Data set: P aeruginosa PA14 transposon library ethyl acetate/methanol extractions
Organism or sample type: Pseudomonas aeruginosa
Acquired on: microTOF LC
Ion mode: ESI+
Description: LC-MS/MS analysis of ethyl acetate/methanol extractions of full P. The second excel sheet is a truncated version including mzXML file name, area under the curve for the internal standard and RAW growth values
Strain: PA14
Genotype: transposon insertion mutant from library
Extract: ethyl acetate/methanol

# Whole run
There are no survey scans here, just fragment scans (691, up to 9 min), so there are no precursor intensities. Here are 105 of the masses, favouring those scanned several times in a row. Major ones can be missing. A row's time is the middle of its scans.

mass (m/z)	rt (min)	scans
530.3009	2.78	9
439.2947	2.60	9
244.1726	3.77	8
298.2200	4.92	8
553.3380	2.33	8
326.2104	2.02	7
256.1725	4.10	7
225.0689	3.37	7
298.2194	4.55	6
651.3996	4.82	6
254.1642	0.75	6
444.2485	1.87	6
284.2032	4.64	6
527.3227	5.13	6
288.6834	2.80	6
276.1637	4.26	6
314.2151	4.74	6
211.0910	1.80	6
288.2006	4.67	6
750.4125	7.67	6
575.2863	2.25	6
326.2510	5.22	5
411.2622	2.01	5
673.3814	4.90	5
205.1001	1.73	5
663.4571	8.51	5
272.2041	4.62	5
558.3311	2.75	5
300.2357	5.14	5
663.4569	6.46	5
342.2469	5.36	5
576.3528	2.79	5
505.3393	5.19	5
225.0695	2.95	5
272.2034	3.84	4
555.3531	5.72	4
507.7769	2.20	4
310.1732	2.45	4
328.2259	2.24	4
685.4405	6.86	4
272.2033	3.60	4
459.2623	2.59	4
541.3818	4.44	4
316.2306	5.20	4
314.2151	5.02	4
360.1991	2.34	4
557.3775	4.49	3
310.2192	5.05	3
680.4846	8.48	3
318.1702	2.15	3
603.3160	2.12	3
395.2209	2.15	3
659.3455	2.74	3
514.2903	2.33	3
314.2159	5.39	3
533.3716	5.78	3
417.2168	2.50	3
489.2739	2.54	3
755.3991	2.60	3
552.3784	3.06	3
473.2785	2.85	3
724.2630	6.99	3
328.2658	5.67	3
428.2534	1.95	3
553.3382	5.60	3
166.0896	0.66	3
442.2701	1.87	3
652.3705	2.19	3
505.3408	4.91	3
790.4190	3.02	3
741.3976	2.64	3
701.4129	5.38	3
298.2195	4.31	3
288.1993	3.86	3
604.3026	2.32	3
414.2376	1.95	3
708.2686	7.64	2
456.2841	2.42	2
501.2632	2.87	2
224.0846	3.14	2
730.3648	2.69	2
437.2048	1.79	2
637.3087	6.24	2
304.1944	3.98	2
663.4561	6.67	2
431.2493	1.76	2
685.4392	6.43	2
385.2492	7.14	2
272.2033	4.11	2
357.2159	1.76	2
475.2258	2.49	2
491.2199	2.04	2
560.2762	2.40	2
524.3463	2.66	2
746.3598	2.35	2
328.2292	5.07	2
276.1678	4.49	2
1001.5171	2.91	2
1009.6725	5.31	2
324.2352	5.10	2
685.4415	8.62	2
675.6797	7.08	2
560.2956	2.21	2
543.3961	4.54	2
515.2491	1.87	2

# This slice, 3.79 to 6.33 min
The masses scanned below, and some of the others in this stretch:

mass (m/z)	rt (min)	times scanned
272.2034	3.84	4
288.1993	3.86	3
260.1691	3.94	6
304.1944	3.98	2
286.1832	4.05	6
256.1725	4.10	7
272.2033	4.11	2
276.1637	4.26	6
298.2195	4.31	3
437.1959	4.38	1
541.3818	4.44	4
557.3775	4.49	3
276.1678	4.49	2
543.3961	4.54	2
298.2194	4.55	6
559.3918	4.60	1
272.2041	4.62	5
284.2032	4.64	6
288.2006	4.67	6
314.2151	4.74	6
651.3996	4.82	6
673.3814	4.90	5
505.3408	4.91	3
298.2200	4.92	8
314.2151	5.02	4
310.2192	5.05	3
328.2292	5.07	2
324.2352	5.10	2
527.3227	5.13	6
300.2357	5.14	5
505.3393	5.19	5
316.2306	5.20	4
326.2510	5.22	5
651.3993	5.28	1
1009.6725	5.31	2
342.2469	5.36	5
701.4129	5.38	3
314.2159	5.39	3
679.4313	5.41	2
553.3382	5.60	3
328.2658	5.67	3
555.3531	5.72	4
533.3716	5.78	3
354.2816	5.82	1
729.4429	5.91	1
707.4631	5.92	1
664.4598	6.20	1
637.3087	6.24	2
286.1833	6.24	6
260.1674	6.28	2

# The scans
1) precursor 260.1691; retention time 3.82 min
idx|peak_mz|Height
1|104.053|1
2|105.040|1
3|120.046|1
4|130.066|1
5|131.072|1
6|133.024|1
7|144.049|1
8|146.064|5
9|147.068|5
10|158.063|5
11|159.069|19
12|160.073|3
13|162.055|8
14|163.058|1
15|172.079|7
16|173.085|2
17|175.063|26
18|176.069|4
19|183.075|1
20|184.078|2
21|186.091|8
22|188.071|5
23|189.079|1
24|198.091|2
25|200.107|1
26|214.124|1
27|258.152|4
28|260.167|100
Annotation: Reads as calcium adduct ion (CaC15H26N+). Confidence 0.82.

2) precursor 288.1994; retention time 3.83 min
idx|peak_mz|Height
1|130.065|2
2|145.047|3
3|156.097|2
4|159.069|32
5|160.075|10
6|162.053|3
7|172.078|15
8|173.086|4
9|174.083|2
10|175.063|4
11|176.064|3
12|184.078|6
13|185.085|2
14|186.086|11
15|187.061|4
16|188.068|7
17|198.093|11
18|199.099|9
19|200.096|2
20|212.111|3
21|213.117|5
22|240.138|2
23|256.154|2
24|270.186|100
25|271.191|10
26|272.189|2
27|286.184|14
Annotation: Tentative composition C18H26NO2+. This scan alone may not settle the call. Confidence 0.83.
Fragment ions: 270.186 = C18H24NO+

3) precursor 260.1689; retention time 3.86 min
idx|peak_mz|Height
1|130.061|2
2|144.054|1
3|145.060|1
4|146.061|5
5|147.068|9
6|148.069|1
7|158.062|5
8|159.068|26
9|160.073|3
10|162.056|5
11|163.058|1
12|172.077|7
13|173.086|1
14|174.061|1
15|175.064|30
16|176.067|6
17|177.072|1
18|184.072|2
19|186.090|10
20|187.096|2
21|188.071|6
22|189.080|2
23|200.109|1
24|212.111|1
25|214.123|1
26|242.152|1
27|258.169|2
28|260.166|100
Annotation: Reads as calcium adduct ion (CaC15H26N+). Confidence 0.82.

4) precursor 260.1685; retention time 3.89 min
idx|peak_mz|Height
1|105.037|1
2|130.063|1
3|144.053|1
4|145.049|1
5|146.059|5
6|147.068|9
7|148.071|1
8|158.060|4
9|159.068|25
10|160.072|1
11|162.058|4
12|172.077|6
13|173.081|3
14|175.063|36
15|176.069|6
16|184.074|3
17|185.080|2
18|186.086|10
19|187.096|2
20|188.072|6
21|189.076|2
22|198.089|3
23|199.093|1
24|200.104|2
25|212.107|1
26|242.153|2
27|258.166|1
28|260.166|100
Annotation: Reads as calcium adduct ion (CaC15H26N+). Confidence 0.70.

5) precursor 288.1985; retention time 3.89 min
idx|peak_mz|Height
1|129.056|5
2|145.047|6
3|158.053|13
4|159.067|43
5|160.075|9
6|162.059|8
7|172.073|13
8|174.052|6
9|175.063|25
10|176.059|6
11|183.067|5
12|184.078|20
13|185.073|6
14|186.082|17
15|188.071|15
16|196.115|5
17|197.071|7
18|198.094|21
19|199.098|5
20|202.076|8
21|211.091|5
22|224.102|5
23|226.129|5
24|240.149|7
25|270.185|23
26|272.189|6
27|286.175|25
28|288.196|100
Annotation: Tentative composition C18H26NO2+.

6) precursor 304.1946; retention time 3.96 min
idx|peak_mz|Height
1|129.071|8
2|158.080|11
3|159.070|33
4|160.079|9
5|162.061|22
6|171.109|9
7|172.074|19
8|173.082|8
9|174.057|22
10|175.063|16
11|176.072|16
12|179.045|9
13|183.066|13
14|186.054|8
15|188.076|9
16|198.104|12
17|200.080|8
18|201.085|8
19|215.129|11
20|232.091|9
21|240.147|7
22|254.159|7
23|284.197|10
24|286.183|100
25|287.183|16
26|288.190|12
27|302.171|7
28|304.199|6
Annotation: Tentative composition C18H26NO3+. This scan alone may not settle the call. Confidence 0.86.
Fragment ions: 286.183 = C18H24NO2+ | 176.072 = C10H10NO2+ | 174.057 = C10H8NO2+ | 172.074 = C11H10NO+ | 158.080 = C7H12NO3+ | 129.071 = C10H9+

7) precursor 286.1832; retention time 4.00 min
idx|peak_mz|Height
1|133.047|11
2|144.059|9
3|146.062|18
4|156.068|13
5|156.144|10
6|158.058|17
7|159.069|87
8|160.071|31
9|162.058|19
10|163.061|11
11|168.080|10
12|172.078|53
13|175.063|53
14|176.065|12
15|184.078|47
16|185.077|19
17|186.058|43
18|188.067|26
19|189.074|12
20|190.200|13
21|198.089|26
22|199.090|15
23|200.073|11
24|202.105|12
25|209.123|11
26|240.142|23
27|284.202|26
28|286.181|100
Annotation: Tentative composition C18H24NO2+. This scan alone may not settle the call. Some main peaks are unassigned, so the spectrum may be mixed.

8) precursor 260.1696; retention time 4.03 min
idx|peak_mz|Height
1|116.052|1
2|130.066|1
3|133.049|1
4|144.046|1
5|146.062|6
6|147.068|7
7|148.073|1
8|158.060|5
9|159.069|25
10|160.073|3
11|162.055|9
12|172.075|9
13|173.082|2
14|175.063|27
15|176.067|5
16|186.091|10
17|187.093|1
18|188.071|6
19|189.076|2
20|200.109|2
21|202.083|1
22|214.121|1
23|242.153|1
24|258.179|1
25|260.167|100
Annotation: Reads as calcium adduct ion (CaC15H26N+). Confidence 0.82.

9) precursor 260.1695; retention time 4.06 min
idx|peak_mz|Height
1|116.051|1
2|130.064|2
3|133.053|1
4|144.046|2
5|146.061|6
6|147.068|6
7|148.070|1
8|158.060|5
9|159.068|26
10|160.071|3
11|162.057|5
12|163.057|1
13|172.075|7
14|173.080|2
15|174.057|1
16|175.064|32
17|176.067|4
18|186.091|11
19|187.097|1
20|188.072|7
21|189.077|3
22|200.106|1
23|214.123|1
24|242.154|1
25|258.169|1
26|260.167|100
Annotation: Reads as calcium adduct ion (CaC15H26N+). Confidence 0.82.

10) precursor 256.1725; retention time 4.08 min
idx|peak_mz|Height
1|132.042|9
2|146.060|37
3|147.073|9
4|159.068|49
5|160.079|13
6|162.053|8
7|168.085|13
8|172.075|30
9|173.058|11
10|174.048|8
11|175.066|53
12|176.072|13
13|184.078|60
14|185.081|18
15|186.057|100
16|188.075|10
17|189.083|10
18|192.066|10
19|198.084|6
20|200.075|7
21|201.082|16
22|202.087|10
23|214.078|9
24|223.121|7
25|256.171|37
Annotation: Reads as calcium adduct ion (CaC13H28O2+). Confidence 0.89.

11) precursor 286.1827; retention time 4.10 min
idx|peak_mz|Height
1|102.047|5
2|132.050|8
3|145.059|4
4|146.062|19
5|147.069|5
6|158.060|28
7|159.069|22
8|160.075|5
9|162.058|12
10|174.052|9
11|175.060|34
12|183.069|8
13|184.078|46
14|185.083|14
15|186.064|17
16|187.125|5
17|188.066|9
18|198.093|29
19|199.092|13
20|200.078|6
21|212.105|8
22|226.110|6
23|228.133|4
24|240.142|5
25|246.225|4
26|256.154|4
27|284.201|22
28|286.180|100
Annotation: C18H24NO2+; most likely C18H23NO2 as [M+H]+. No structure assigned.

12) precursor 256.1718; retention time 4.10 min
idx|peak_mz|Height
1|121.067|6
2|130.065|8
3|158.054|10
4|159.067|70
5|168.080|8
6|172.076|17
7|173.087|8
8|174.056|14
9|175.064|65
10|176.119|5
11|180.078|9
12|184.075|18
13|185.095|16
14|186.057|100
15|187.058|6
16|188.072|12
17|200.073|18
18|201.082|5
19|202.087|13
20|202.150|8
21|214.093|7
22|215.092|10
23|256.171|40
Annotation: Tentative composition C17H22NO+. Some main peaks are unassigned, so the spectrum may be mixed.

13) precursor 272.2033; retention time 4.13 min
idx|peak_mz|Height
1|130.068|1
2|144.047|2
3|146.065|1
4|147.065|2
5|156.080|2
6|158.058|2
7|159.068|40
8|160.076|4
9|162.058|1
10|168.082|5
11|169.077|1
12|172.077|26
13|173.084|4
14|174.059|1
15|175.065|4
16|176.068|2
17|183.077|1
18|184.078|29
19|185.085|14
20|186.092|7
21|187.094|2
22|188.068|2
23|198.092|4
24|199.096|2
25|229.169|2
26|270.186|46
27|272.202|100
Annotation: Tentative composition C18H26NO+. This scan alone may not settle the call.

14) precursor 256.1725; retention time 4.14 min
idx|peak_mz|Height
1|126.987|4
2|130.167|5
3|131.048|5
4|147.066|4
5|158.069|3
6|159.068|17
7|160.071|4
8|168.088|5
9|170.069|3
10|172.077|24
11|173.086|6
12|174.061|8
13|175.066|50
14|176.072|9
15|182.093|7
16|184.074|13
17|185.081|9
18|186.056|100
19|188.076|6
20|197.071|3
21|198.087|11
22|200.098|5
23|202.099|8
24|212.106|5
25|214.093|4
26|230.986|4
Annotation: Reads as calcium adduct ion (CaC13H28O2+). Confidence 0.89.

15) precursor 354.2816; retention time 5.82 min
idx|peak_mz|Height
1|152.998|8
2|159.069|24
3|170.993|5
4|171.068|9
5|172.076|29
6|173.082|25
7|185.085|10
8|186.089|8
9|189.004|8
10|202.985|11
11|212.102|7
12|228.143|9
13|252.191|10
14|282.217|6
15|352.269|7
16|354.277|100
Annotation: C24H36NO+; most likely C24H35NO as [M+H]+. No structure assigned. This scan alone may not settle the call. Confidence 0.74.
Structure candidates for C24H35NO [M+H]+, most likely first: 0.05 1-methyl-2-[(Z)-tetradec-4-enyl]quinolin-4-one, CCCCCCCCCC=CCCCc1cc(=O)c2ccccc2n1C | 0.04 CCCCCC=CCCCCCCCCc1cc(=O)c2ccccc2[nH]1 (in silico) | 0.03 1-methyl-2-[(Z)-tetradec-5-enyl]quinolin-4-one, CCCCCCCCC=CCCCCc1cc(=O)c2ccccc2n1C | 0.88 none of these
Fragment ions: 354.277 = C24H36NO+ (precursor) | 172.076 = C11H10NO+

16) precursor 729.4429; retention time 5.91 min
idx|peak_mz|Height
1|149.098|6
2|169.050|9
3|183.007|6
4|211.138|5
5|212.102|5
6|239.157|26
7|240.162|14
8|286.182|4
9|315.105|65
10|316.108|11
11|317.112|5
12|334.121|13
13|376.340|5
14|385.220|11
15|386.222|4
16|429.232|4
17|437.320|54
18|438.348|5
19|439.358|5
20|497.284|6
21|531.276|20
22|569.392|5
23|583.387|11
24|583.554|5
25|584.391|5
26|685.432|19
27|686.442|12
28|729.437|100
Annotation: C36H66NaO13+; most likely C36H66O13 as [M+Na]+. No structure assigned. This scan alone may not settle the call. Confidence 0.80.
Structure candidates for C36H66O13 [M+Na]+, most likely first: 0.35 CCCCCCCCCC(CC(=O)O)OC(=O)CC(CCCCCCCCC)OC1OC(C)C(O)C(O)C1OC1OC(C)C(O)C(O)C1O | 0.65 none of these
Fragment ions: 729.437 = C36H66NaO13+ (precursor) | 569.392 = C28H57O11+ | 439.358 = C28H48NaO2+ | 437.320 = C24H46NaO5+ | 429.232 = C18H37O11+ | 169.050 = C8H9O4+ | 149.098 = C10H13O+

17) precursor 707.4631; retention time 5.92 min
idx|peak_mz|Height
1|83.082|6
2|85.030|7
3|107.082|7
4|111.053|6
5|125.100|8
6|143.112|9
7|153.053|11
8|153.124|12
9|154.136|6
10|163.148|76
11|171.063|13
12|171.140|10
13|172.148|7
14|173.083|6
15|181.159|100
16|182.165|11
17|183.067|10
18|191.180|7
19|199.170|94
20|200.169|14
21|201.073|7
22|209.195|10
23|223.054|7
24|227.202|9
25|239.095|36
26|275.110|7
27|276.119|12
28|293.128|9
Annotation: Appears at about the same time as scan 16, and together they fit one molecule, C36H66O13, as [M+Na]+ there and [M+H]+ here. So this ion is probably C36H67O13+.
Structure candidates for C36H66O13 [M+H]+, most likely first: 0.13 CCCCCCCCCC(CC(=O)O)OC(=O)CC(CCCCCCCCC)OC1OC(C)C(O)C(O)C1OC1OC(C)C(O)C(O)C1O | 0.87 none of these
Fragment ions: 275.110 = C12H19O7+ | 227.202 = C14H27O2+ | 201.073 = C9H13O5+ | 199.170 = C12H23O2+ | 191.180 = C14H23+ | 183.067 = C9H11O4+ | 181.159 = C12H21O+ | 173.083 = C8H13O4+ | 163.148 = C12H19+ | 153.053 = C8H9O3+ | 85.030 = C4H5O2+

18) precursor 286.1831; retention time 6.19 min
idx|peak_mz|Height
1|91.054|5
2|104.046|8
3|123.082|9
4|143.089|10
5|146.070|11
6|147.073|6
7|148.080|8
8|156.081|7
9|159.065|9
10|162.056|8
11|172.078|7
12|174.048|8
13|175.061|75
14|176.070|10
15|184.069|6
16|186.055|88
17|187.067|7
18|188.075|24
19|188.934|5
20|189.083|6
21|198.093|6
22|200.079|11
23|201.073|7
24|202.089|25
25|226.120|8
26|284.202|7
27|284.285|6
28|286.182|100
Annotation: Tentative composition C18H24NO2+. This scan alone may not settle the call.

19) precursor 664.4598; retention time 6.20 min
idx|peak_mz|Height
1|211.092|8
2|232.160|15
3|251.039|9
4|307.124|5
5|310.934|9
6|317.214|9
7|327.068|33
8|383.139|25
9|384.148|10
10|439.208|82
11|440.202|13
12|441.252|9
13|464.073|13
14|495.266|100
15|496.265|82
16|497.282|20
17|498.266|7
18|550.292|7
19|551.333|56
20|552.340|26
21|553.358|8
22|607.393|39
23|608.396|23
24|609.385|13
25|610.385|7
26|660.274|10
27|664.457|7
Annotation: Tentatively Tris(2,4-di-tert-butylphenyl)phosphate, CC(C)(C)c1ccc(OP(=O)(Oc2ccc(C(C)(C)C)cc2C(C)(C)C)Oc2ccc(C(C)(C)C)cc2C(C)(C)C)c(C(C)(C)C)c1 (C42H63O4P, [M+H]+). The selected precursor is its M+1 isotope peak. Confidence 0.60.

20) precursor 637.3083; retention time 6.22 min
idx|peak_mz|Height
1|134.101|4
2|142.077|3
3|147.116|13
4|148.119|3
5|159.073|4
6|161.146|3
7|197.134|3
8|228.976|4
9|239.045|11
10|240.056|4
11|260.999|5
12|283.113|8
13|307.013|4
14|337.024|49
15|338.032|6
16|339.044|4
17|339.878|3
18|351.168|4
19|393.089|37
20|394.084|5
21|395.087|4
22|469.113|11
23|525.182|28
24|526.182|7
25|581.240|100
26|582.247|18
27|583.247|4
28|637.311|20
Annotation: Tentative composition C33H51O8P2+. Confidence 0.58.
Structure candidates for C33H50O8P2 [M+H]+, most likely first: 0.47 CC(C)(C)c1ccc(OP2(=O)OCC3(CO2)COP(=O)(Oc2ccc(C(C)(C)C)cc2C(C)(C)C)OC3)c(C(C)(C)C)c1 | 0.53 none of these
Fragment ions: 637.311 = C33H51O8P2+ (precursor) | 581.240 = C29H43O8P2+ | 525.182 = C25H35O8P2+ | 469.113 = C21H27O8P2+ | 393.089 = C15H23O8P2+ | 283.113 = C21H15O+ | 147.116 = C11H15+

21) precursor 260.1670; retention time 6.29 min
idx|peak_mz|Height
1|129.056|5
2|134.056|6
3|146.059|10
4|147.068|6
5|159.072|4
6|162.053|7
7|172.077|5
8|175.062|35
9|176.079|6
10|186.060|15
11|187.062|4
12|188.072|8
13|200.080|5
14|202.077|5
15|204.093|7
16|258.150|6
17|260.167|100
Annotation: Tentative composition C16H22NO2+. This scan alone may not settle the call. Confidence 0.71.
Structure candidates for C16H21NO2 [M+H]+, most likely first: 0.16 2-heptyl-3-hydroxy-4(1H)-Quinolone, CCCCCCCc1nc2ccccc2c(O)c1O | 0.84 none of these
Fragment ions: 260.167 = C16H22NO2+ (precursor) | 188.072 = C11H10NO2+ | 172.077 = C11H10NO+ | 146.059 = C9H8NO+

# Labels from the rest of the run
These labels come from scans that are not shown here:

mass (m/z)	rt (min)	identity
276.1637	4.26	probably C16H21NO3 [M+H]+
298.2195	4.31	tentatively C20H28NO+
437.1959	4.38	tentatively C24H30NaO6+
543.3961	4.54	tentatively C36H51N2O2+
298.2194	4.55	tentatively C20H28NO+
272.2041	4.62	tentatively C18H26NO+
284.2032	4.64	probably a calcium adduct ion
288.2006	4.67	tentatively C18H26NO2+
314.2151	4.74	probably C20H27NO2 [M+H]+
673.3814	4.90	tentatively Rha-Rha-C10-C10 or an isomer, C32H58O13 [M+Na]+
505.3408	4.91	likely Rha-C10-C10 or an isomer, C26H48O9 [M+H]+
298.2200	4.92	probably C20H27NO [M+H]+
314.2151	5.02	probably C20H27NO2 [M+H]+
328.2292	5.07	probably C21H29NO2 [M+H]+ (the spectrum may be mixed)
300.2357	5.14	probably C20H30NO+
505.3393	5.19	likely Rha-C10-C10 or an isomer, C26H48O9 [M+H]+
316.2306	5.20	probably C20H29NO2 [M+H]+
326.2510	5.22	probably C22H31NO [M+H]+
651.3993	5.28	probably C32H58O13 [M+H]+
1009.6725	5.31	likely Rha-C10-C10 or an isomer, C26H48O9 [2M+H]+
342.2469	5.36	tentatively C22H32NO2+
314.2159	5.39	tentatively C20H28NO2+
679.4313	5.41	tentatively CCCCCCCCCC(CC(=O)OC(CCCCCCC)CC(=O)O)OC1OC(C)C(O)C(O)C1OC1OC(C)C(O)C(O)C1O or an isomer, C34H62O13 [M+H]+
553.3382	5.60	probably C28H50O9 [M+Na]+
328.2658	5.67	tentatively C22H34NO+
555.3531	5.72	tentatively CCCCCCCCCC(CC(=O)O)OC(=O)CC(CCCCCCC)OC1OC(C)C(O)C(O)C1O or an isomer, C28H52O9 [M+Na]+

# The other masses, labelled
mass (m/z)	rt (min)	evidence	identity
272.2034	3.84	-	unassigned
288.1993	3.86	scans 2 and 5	tentatively C18H26NO2+
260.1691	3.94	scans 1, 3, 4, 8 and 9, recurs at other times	probably a calcium adduct ion (perhaps background, or a peak's tail)
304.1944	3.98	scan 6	tentatively C18H26NO3+
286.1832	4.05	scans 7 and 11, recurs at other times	probably C18H23NO2 [M+H]+ (perhaps background, or a peak's tail)
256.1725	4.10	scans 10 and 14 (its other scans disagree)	probably a calcium adduct ion
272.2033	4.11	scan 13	tentatively C18H26NO+
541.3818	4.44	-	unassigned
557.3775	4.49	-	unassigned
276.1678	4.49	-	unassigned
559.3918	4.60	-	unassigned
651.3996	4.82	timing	probably [M+H]+ of the molecule that gives 673.3814 (tentatively Rha-Rha-C10-C10 or an isomer)
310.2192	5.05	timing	probably [M+H-H2O]+ of the molecule that gives 328.2292 (C21H29NO2)
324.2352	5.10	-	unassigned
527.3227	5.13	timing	probably [M+Na]+ of the molecule that gives 505.3393 (likely Rha-C10-C10 or an isomer)
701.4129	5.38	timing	probably [M+Na]+ of the molecule that gives 679.4313 (C34H62O13)
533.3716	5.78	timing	probably [M+H]+ of the molecule that gives 555.3531 (C28H52O9)
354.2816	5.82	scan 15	probably C24H35NO [M+H]+
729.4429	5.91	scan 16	probably C36H66O13 [M+Na]+
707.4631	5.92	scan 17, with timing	probably [M+H]+ of the molecule that gives 729.4429 (C36H66O13)
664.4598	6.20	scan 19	perhaps an isotope peak of C42H64O4P+
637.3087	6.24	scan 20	tentatively C33H51O8P2+
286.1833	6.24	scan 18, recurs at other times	tentatively C18H24NO2+ (perhaps background, or a peak's tail)
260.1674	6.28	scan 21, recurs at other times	tentatively C16H22NO2+ (perhaps background, or a peak's tail)

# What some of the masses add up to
- At 4.90 min, 2 masses probably come from one molecule, tentatively Rha-Rha-C10-C10 or an isomer (C32H58O13): 673.3814 [M+Na]+ and 651.3996 [M+H]+.
- At 5.07 min, 2 masses probably come from one molecule, C21H29NO2: 328.2292 [M+H]+ and 310.2192 [M+H-H2O]+.
- At 5.19 min, 2 masses probably come from one molecule, likely Rha-C10-C10 or an isomer (C26H48O9): 505.3393 [M+H]+ and 527.3227 [M+Na]+.
- At 5.41 min, 2 masses probably come from one molecule, tentatively CCCCCCCCCC(CC(=O)OC(CCCCCCC)CC(=O)O)OC1OC(C)C(O)C(O)C1OC1OC(C)C(O)C(O)C1O or an isomer (C34H62O13): 679.4313 [M+H]+ and 701.4129 [M+Na]+.
- At 5.72 min, 2 masses probably come from one molecule, tentatively CCCCCCCCCC(CC(=O)O)OC(=O)CC(CCCCCCC)OC1OC(C)C(O)C(O)C1O or an isomer (C28H52O9): 555.3531 [M+Na]+ and 533.3716 [M+H]+.
- At 5.91 min, 2 masses probably come from one molecule, C36H66O13: 729.4429 [M+Na]+ and 707.4631 [M+H]+.